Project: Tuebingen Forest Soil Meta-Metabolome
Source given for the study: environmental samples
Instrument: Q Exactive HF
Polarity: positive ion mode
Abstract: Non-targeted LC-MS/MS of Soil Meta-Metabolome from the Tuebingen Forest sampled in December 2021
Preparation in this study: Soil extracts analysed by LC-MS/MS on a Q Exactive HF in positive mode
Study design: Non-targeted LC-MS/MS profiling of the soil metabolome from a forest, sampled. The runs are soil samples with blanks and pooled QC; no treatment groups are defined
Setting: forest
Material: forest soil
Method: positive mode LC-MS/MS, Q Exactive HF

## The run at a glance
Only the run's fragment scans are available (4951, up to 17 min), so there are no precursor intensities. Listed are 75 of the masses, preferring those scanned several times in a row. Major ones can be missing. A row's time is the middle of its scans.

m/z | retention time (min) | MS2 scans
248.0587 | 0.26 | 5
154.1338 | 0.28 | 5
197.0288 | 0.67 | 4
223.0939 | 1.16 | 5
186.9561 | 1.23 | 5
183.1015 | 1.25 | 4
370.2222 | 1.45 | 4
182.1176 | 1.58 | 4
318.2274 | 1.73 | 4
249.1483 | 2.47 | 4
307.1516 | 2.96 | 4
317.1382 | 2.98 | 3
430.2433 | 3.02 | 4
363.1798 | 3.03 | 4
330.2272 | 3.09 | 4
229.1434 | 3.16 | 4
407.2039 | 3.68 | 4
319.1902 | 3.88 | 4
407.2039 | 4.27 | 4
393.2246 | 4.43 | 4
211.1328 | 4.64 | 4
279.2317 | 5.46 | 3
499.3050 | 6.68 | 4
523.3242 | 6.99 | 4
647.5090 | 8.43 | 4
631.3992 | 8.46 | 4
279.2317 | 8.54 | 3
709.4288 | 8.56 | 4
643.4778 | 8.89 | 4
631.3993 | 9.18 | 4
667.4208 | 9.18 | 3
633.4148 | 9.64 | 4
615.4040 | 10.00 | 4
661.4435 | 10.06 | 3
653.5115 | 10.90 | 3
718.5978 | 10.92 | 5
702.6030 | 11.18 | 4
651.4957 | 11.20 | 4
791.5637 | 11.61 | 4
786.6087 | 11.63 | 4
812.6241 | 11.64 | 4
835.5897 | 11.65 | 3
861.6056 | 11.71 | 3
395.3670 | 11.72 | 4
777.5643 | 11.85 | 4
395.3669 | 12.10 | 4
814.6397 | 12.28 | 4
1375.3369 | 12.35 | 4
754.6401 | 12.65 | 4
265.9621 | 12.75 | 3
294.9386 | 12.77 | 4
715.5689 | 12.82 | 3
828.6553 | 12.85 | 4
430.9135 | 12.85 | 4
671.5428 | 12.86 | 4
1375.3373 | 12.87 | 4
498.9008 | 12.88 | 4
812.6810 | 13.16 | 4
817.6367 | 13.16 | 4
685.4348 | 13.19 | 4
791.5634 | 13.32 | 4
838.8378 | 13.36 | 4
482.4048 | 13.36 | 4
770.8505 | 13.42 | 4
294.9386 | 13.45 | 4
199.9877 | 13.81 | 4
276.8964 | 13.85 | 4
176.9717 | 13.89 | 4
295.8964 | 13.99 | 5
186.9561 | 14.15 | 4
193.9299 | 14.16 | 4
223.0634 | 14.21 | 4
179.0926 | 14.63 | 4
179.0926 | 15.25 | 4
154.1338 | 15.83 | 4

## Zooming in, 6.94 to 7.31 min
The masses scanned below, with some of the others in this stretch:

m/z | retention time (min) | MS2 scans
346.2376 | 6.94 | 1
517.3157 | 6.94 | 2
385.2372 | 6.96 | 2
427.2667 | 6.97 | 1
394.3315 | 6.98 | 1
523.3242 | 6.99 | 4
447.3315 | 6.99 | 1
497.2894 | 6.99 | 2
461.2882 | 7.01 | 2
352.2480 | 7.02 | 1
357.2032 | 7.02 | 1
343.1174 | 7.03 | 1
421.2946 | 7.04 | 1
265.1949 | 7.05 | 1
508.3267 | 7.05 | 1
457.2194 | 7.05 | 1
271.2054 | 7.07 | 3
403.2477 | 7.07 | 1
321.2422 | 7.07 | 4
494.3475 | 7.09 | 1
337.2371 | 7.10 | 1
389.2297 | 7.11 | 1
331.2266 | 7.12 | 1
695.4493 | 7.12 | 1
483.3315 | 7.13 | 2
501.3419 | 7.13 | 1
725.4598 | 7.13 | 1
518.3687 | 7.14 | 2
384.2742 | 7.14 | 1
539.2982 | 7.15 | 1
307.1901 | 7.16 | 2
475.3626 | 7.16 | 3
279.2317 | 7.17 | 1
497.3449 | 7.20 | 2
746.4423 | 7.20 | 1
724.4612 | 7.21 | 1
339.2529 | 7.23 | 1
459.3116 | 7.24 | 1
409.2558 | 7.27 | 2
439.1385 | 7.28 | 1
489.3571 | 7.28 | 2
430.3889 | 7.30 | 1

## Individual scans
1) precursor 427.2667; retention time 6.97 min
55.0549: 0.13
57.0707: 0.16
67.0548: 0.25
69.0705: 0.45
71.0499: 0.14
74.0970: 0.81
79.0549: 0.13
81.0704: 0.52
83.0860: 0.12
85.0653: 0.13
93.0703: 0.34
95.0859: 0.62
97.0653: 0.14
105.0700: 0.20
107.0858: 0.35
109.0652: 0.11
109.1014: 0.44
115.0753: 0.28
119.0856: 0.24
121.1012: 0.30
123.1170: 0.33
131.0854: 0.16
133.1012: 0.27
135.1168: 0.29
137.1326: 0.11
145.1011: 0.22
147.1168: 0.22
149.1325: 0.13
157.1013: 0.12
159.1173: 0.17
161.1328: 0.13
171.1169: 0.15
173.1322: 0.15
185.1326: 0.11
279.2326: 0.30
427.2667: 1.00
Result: By mass alone: 161.1328 C12H17+, 149.1325 C11H17+, 137.1326 C10H17+, 119.0856 C9H11+, 115.0753 C6H11O2+, 109.1014 C8H13+, 109.0652 C7H9O+, 107.0858 C8H11+, 105.0700 C8H9+, 97.0653 C6H9O+, 95.0859 C7H11+, 93.0703 C7H9+, 85.0653 C5H9O+, 83.0860 C6H11+, 81.0704 C6H9+, 67.0548 C5H7+. Formula: undetermined. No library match.

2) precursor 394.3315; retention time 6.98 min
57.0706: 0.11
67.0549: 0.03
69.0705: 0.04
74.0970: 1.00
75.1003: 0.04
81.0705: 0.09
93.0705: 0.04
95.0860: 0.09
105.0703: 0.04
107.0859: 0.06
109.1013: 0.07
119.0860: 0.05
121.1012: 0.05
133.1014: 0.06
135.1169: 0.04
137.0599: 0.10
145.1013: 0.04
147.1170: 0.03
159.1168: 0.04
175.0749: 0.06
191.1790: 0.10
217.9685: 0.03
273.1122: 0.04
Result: Composition C24H44NO3+; not identified further. Confidence 0.99.
Peak assignments:
  57.0706 C4H9+
  74.0970 C4H12N+
  81.0705 C6H9+
  95.0860 C7H11+
  107.0859 C8H11+
  109.1013 C8H13+
  119.0860 C9H11+
  137.0599 C8H9O2+
  175.0749 C11H11O2+
  191.1790 C14H23+

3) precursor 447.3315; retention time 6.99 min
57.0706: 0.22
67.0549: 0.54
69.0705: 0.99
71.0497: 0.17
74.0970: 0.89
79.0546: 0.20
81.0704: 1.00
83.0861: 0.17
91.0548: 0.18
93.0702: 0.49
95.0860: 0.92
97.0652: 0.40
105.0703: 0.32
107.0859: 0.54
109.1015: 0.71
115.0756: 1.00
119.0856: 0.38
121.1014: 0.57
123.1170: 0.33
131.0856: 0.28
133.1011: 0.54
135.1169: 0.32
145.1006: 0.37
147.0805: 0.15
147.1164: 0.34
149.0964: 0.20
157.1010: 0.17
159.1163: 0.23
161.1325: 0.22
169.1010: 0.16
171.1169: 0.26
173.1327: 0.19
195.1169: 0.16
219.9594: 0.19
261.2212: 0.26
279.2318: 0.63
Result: By mass alone: 169.1010 C13H13+, 161.1325 C12H17+, 119.0856 C9H11+, 115.0756 C6H11O2+, 109.1015 C8H13+, 107.0859 C8H11+, 105.0703 C8H9+, 97.0652 C6H9O+, 95.0860 C7H11+, 93.0702 C7H9+, 91.0548 C7H7+, 81.0704 C6H9+, 79.0546 C6H7+, 71.0497 C4H7O+. Possible markers: 91.0548 (benzyl or tropylium). Formula: undetermined. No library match.

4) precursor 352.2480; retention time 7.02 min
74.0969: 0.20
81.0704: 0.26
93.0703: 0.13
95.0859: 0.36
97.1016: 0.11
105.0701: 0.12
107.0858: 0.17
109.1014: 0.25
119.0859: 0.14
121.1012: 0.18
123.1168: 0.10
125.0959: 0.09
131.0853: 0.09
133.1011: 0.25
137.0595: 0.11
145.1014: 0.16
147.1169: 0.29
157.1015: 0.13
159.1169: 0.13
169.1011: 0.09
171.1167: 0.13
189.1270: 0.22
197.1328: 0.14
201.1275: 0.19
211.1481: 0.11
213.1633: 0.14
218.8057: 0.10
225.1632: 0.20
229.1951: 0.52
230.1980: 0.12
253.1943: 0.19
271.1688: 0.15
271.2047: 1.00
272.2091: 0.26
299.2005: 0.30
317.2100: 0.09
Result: Ion C20H34NO4+, likely [M+NH4]+ of C20H30O4; structure open. Confidence 0.99.
Peak assignments:
  81.0704 C6H9+
  93.0703 C7H9+
  95.0859 C7H11+
  97.1016 C7H13+
  105.0701 C8H9+
  107.0858 C8H11+
  109.1014 C8H13+
  119.0859 C9H11+
  125.0959 C8H13O+
  137.0595 C8H9O2+
  169.1011 C13H13+
  189.1270 C13H17O+
  225.1632 C17H21+
  229.1951 C17H25+
  271.1688 C18H23O2+
  299.2005 C20H27O2+

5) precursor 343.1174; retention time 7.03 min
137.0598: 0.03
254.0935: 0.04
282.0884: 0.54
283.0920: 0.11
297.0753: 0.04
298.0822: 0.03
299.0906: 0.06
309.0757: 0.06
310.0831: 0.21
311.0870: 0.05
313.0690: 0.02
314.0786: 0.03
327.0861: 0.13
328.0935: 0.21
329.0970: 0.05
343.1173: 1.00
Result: Likely Tetramethylkaempferol, COc1ccc(-c2oc3cc(OC)cc(OC)c3c(=O)c2OC)cc1 or a close isomer (C19H18O6, [M+H]+). Confidence 0.70. Likely class: Flavonoids.
Peak assignments:
  137.0598 C8H9O2+
  282.0884 C17H14O4+•
  297.0753 C17H13O5+
  309.0757 C18H13O5+
  310.0831 C18H14O5+•
  327.0861 C18H15O6+
  343.1173 C19H19O6+ (precursor)

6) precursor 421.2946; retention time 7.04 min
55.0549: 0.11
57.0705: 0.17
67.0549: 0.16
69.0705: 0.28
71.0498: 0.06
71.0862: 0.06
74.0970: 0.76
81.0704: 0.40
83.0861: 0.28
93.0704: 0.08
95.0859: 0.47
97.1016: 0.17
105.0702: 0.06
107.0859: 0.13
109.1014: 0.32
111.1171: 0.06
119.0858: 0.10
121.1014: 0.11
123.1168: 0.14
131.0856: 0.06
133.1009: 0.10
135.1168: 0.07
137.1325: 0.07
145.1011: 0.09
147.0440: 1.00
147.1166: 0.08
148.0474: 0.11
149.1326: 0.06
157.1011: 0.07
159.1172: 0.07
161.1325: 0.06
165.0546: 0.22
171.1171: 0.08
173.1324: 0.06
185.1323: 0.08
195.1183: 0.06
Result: Ion C25H41O5+, likely [M+H]+ of C25H40O5; structure open. Confidence 0.93.
Peak assignments:
  55.0549 C4H7+
  57.0705 C4H9+
  67.0549 C5H7+
  69.0705 C5H9+
  71.0498 C4H7O+
  71.0862 C5H11+
  81.0704 C6H9+
  83.0861 C6H11+
  93.0704 C7H9+
  95.0859 C7H11+
  97.1016 C7H13+
  105.0702 C8H9+
  107.0859 C8H11+
  109.1014 C8H13+
  111.1171 C8H15+
  119.0858 C9H11+
  137.1325 C10H17+
  147.0440 C9H7O2+
  149.1326 C11H17+
  161.1325 C12H17+
  165.0546 C9H9O3+
  185.1323 C14H17+

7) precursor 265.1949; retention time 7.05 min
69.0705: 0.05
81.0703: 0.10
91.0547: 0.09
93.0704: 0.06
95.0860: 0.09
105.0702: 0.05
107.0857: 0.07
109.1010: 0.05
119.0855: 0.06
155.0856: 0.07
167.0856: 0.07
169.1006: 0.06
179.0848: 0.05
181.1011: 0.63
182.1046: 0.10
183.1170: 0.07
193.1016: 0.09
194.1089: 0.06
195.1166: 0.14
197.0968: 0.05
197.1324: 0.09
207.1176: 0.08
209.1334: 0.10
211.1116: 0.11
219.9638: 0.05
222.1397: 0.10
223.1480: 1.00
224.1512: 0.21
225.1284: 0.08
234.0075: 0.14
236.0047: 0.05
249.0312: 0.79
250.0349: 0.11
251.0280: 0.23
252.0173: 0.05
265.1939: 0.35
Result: Composition C20H25+; not identified further. Confidence 1.00.
Peak assignments:
  69.0705 C5H9+
  81.0703 C6H9+
  91.0547 C7H7+
  93.0704 C7H9+
  95.0860 C7H11+
  105.0702 C8H9+
  107.0857 C8H11+
  109.1010 C8H13+
  119.0855 C9H11+
  155.0856 C12H11+
  167.0856 C13H11+
  169.1006 C13H13+
  179.0848 C14H11+
  181.1011 C14H13+
  183.1170 C14H15+
  193.1016 C15H13+
  195.1166 C15H15+
  197.1324 C15H17+
  207.1176 C16H15+
  209.1334 C16H17+
  222.1397 C17H18+•
  223.1480 C17H19+
  265.1939 C20H25+ (precursor)

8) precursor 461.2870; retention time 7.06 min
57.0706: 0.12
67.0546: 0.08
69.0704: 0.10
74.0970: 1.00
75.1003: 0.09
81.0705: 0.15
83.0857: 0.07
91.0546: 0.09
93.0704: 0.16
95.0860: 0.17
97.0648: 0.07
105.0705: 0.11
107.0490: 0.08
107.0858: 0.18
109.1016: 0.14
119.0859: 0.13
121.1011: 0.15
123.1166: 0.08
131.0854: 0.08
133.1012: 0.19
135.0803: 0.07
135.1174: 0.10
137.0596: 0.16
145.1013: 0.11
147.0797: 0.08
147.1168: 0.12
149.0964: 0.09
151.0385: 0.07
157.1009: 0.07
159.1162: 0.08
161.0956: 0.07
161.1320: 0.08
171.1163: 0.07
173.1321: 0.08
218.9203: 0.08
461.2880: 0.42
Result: By mass alone: 135.0803 C9H11O+, 119.0859 C9H11+, 109.1016 C8H13+, 107.0858 C8H11+, 107.0490 C7H7O+, 105.0705 C8H9+, 97.0648 C6H9O+, 95.0860 C7H11+, 93.0704 C7H9+, 91.0546 C7H7+, 83.0857 C6H11+, 69.0704 C5H9+, 67.0546 C5H7+. Formula: undetermined. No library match.

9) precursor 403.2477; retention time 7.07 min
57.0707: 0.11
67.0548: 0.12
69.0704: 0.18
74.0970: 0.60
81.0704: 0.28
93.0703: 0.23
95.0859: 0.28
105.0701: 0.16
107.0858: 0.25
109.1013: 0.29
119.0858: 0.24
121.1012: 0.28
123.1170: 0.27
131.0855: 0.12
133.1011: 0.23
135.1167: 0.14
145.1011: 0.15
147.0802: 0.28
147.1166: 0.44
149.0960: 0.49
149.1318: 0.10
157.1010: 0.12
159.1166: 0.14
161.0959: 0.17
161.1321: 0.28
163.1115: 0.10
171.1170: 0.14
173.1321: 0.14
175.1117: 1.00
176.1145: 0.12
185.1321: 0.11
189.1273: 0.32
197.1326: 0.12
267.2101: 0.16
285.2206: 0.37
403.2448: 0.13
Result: Composition C24H35O5+; not identified further. Confidence 0.97. Likely class: Prenol lipids.
Peak assignments:
  57.0707 C4H9+
  67.0548 C5H7+
  69.0704 C5H9+
  81.0704 C6H9+
  93.0703 C7H9+
  95.0859 C7H11+
  105.0701 C8H9+
  107.0858 C8H11+
  109.1013 C8H13+
  119.0858 C9H11+
  147.0802 C10H11O+
  149.1318 C11H17+
  161.0959 C11H13O+
  161.1321 C12H17+
  163.1115 C11H15O+
  175.1117 C12H15O+
  185.1321 C14H17+
  189.1273 C13H17O+
  197.1326 C15H17+
  267.2101 C20H27+
  403.2448 C24H35O5+ (precursor)

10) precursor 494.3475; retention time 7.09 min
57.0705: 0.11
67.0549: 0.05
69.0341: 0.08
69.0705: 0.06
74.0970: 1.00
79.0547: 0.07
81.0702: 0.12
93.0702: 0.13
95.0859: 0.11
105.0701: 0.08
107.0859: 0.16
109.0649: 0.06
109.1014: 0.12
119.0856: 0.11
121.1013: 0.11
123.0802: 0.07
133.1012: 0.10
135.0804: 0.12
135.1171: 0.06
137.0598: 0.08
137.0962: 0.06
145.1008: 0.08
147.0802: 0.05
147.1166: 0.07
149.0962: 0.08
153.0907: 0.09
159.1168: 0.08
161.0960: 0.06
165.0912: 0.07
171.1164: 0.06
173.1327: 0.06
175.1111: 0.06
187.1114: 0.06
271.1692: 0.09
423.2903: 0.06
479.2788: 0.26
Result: Composition C28H48NO6+; not identified further. Confidence 0.98.
Peak assignments:
  57.0705 C4H9+
  67.0549 C5H7+
  69.0341 C4H5O+
  69.0705 C5H9+
  79.0547 C6H7+
  81.0702 C6H9+
  93.0702 C7H9+
  95.0859 C7H11+
  105.0701 C8H9+
  107.0859 C8H11+
  109.0649 C7H9O+
  109.1014 C8H13+
  119.0856 C9H11+
  123.0802 C8H11O+
  135.0804 C9H11O+
  137.0598 C8H9O2+
  137.0962 C9H13O+
  147.0802 C10H11O+
  153.0907 C9H13O2+
  161.0960 C11H13O+
  165.0912 C10H13O2+
  175.1111 C12H15O+
  187.1114 C13H15O+
  271.1692 C18H23O2+
  423.2903 C28H39O3+

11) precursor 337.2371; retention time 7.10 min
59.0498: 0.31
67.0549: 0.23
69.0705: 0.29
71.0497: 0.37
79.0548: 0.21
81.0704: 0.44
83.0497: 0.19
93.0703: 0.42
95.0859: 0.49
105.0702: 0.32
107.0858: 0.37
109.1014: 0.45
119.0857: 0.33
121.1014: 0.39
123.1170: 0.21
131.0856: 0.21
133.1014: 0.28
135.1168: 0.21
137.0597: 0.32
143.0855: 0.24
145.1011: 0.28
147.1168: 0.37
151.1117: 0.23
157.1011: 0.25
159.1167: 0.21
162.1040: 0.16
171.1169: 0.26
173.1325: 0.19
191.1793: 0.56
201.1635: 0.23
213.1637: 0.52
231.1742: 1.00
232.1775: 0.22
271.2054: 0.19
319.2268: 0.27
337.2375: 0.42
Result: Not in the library, but it fragments like Dihydrotestosterone (CC12CCC3C(CCC4CC(=O)CCC43C)C1CCC2O) offset by +46.0055 = +CH2O2. Formula C20H32O4, [M+H]+. The link is tentative.
Peak assignments:
  67.0549 C5H7+
  69.0705 C5H9+
  71.0497 C4H7O+
  79.0548 C6H7+
  81.0704 C6H9+
  93.0703 C7H9+
  95.0859 C7H11+
  105.0702 C8H9+
  107.0858 C8H11+
  109.1014 C8H13+
  119.0857 C9H11+
  137.0597 C8H9O2+
  143.0855 C11H11+
  201.1635 C15H21+
  319.2268 C20H31O3+
  337.2375 C20H33O4+ (precursor)

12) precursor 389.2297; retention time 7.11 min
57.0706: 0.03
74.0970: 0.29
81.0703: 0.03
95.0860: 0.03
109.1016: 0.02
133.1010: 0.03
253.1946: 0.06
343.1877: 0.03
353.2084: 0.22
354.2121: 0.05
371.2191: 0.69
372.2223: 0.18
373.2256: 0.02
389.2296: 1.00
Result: Ion C21H34NaO5+, likely [M+Na]+ of C21H34O5; structure open. Confidence 0.87.
Peak assignments:
  57.0706 C4H9+
  95.0860 C7H11+
  253.1946 C19H25+
  343.1877 C19H28NaO4+
  371.2191 C21H32NaO4+
  389.2296 C21H34NaO5+ (precursor)

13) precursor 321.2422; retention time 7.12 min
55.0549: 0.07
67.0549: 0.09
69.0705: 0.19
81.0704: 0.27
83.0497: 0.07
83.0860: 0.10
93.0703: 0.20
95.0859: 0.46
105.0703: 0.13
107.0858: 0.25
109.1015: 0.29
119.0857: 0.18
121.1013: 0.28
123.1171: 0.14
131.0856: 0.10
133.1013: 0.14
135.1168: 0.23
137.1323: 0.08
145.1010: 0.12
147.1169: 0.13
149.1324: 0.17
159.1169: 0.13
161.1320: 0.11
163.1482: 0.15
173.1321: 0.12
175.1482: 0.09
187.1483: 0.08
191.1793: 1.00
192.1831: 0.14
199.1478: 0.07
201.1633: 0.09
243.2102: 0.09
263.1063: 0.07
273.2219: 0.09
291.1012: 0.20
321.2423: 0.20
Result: Ion C20H33O3+, likely [M+H]+ of C20H32O3; structure open. Confidence 0.78.
Peak assignments:
  55.0549 C4H7+
  67.0549 C5H7+
  69.0705 C5H9+
  81.0704 C6H9+
  83.0497 C5H7O+
  83.0860 C6H11+
  93.0703 C7H9+
  95.0859 C7H11+
  105.0703 C8H9+
  107.0858 C8H11+
  109.1015 C8H13+
  119.0857 C9H11+
  137.1323 C10H17+
  149.1324 C11H17+
  161.1320 C12H17+
  163.1482 C12H19+
  175.1482 C13H19+
  187.1483 C14H19+
  191.1793 C14H23+
  201.1633 C15H21+
  243.2102 C18H27+
  273.2219 C19H29O+
  321.2423 C20H33O3+ (precursor)

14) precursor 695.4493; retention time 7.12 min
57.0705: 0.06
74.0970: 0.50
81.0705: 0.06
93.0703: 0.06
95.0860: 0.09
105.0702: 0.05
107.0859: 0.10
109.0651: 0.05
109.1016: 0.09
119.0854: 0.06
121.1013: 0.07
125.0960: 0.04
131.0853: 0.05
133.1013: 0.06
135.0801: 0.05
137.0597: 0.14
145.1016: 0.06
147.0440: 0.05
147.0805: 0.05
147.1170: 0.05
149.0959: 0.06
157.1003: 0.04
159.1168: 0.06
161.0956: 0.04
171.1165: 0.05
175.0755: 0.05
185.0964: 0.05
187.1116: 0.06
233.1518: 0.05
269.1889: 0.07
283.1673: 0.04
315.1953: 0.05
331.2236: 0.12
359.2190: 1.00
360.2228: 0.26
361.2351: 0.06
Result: By mass alone: 119.0854 C9H11+, 109.1016 C8H13+, 109.0651 C7H9O+, 107.0859 C8H11+, 105.0702 C8H9+, 95.0860 C7H11+, 93.0703 C7H9+. Formula: undetermined. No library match.

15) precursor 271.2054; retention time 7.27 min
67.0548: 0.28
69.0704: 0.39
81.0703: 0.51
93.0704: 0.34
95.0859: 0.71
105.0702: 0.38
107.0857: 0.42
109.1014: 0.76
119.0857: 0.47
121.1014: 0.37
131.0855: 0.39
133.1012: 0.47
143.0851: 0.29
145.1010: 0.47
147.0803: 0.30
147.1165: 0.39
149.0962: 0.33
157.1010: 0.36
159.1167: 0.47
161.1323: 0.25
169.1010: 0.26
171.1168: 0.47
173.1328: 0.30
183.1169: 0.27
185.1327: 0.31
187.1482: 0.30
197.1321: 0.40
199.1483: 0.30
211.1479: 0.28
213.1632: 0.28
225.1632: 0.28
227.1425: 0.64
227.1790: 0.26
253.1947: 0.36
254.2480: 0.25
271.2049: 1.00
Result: Composition C19H27O+; not identified further. May be an in-source fragment. Confidence 1.00.
Peak assignments:
  67.0548 C5H7+
  69.0704 C5H9+
  81.0703 C6H9+
  93.0704 C7H9+
  95.0859 C7H11+
  105.0702 C8H9+
  107.0857 C8H11+
  109.1014 C8H13+
  119.0857 C9H11+
  143.0851 C11H11+
  147.0803 C10H11O+
  161.1323 C12H17+
  169.1010 C13H13+
  183.1169 C14H15+
  185.1327 C14H17+
  187.1482 C14H19+
  197.1321 C15H17+
  199.1483 C15H19+
  211.1479 C16H19+
  213.1632 C16H21+
  225.1632 C17H21+
  227.1425 C16H19O+
  227.1790 C17H23+
  253.1947 C19H25+
  271.2049 C19H27O+ (precursor)

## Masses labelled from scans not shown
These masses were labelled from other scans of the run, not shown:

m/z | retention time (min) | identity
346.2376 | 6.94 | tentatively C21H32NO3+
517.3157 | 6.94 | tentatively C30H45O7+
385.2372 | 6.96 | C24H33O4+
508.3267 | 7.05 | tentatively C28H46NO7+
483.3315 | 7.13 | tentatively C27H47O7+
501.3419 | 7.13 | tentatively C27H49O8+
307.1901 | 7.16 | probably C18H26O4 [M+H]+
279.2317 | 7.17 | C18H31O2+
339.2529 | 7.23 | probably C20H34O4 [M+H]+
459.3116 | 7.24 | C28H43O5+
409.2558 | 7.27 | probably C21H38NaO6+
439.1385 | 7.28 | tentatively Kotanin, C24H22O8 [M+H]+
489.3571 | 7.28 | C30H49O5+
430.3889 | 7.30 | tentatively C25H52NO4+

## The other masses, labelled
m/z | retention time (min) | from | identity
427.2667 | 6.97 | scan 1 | unknown
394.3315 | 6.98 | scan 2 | C24H44NO3+
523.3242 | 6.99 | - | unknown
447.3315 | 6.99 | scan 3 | unknown
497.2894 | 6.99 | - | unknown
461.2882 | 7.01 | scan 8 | unknown
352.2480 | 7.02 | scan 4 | probably C20H30O4 [M+NH4]+
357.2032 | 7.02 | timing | probably [M+Na]+ of the molecule that gives 352.2480 (C20H30O4)
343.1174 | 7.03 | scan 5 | likely Tetramethylkaempferol or an isomer, C19H18O6 [M+H]+
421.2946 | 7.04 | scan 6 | probably C25H40O5 [M+H]+
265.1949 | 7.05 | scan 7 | C20H25+
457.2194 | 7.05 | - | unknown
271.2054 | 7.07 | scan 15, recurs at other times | C19H27O+ (perhaps background, or a peak's tail)
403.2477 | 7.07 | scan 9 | C24H35O5+
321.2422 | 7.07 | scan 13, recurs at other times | probably C20H32O3 [M+H]+ (perhaps background, or a peak's tail)
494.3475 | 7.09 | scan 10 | C28H48NO6+
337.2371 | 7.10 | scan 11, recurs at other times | probably C20H32O4 [M+H]+ (perhaps background, or a peak's tail)
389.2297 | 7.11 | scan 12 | probably C21H34O5 [M+Na]+
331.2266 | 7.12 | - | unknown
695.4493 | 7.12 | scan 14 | unknown
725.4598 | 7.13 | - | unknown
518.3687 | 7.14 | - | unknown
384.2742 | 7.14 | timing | probably [M+NH4]+ of the molecule that gives 389.2297 (C21H34O5)
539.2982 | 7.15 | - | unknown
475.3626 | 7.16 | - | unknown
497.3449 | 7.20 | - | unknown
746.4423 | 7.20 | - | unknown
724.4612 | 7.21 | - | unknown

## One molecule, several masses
- At 7.02 min, 2 masses probably come from one molecule, C20H30O4: 352.2480 [M+NH4]+ and 357.2032 [M+Na]+.
- At 7.11 min, 2 masses probably come from one molecule, C21H34O5: 389.2297 [M+Na]+ and 384.2742 [M+NH4]+.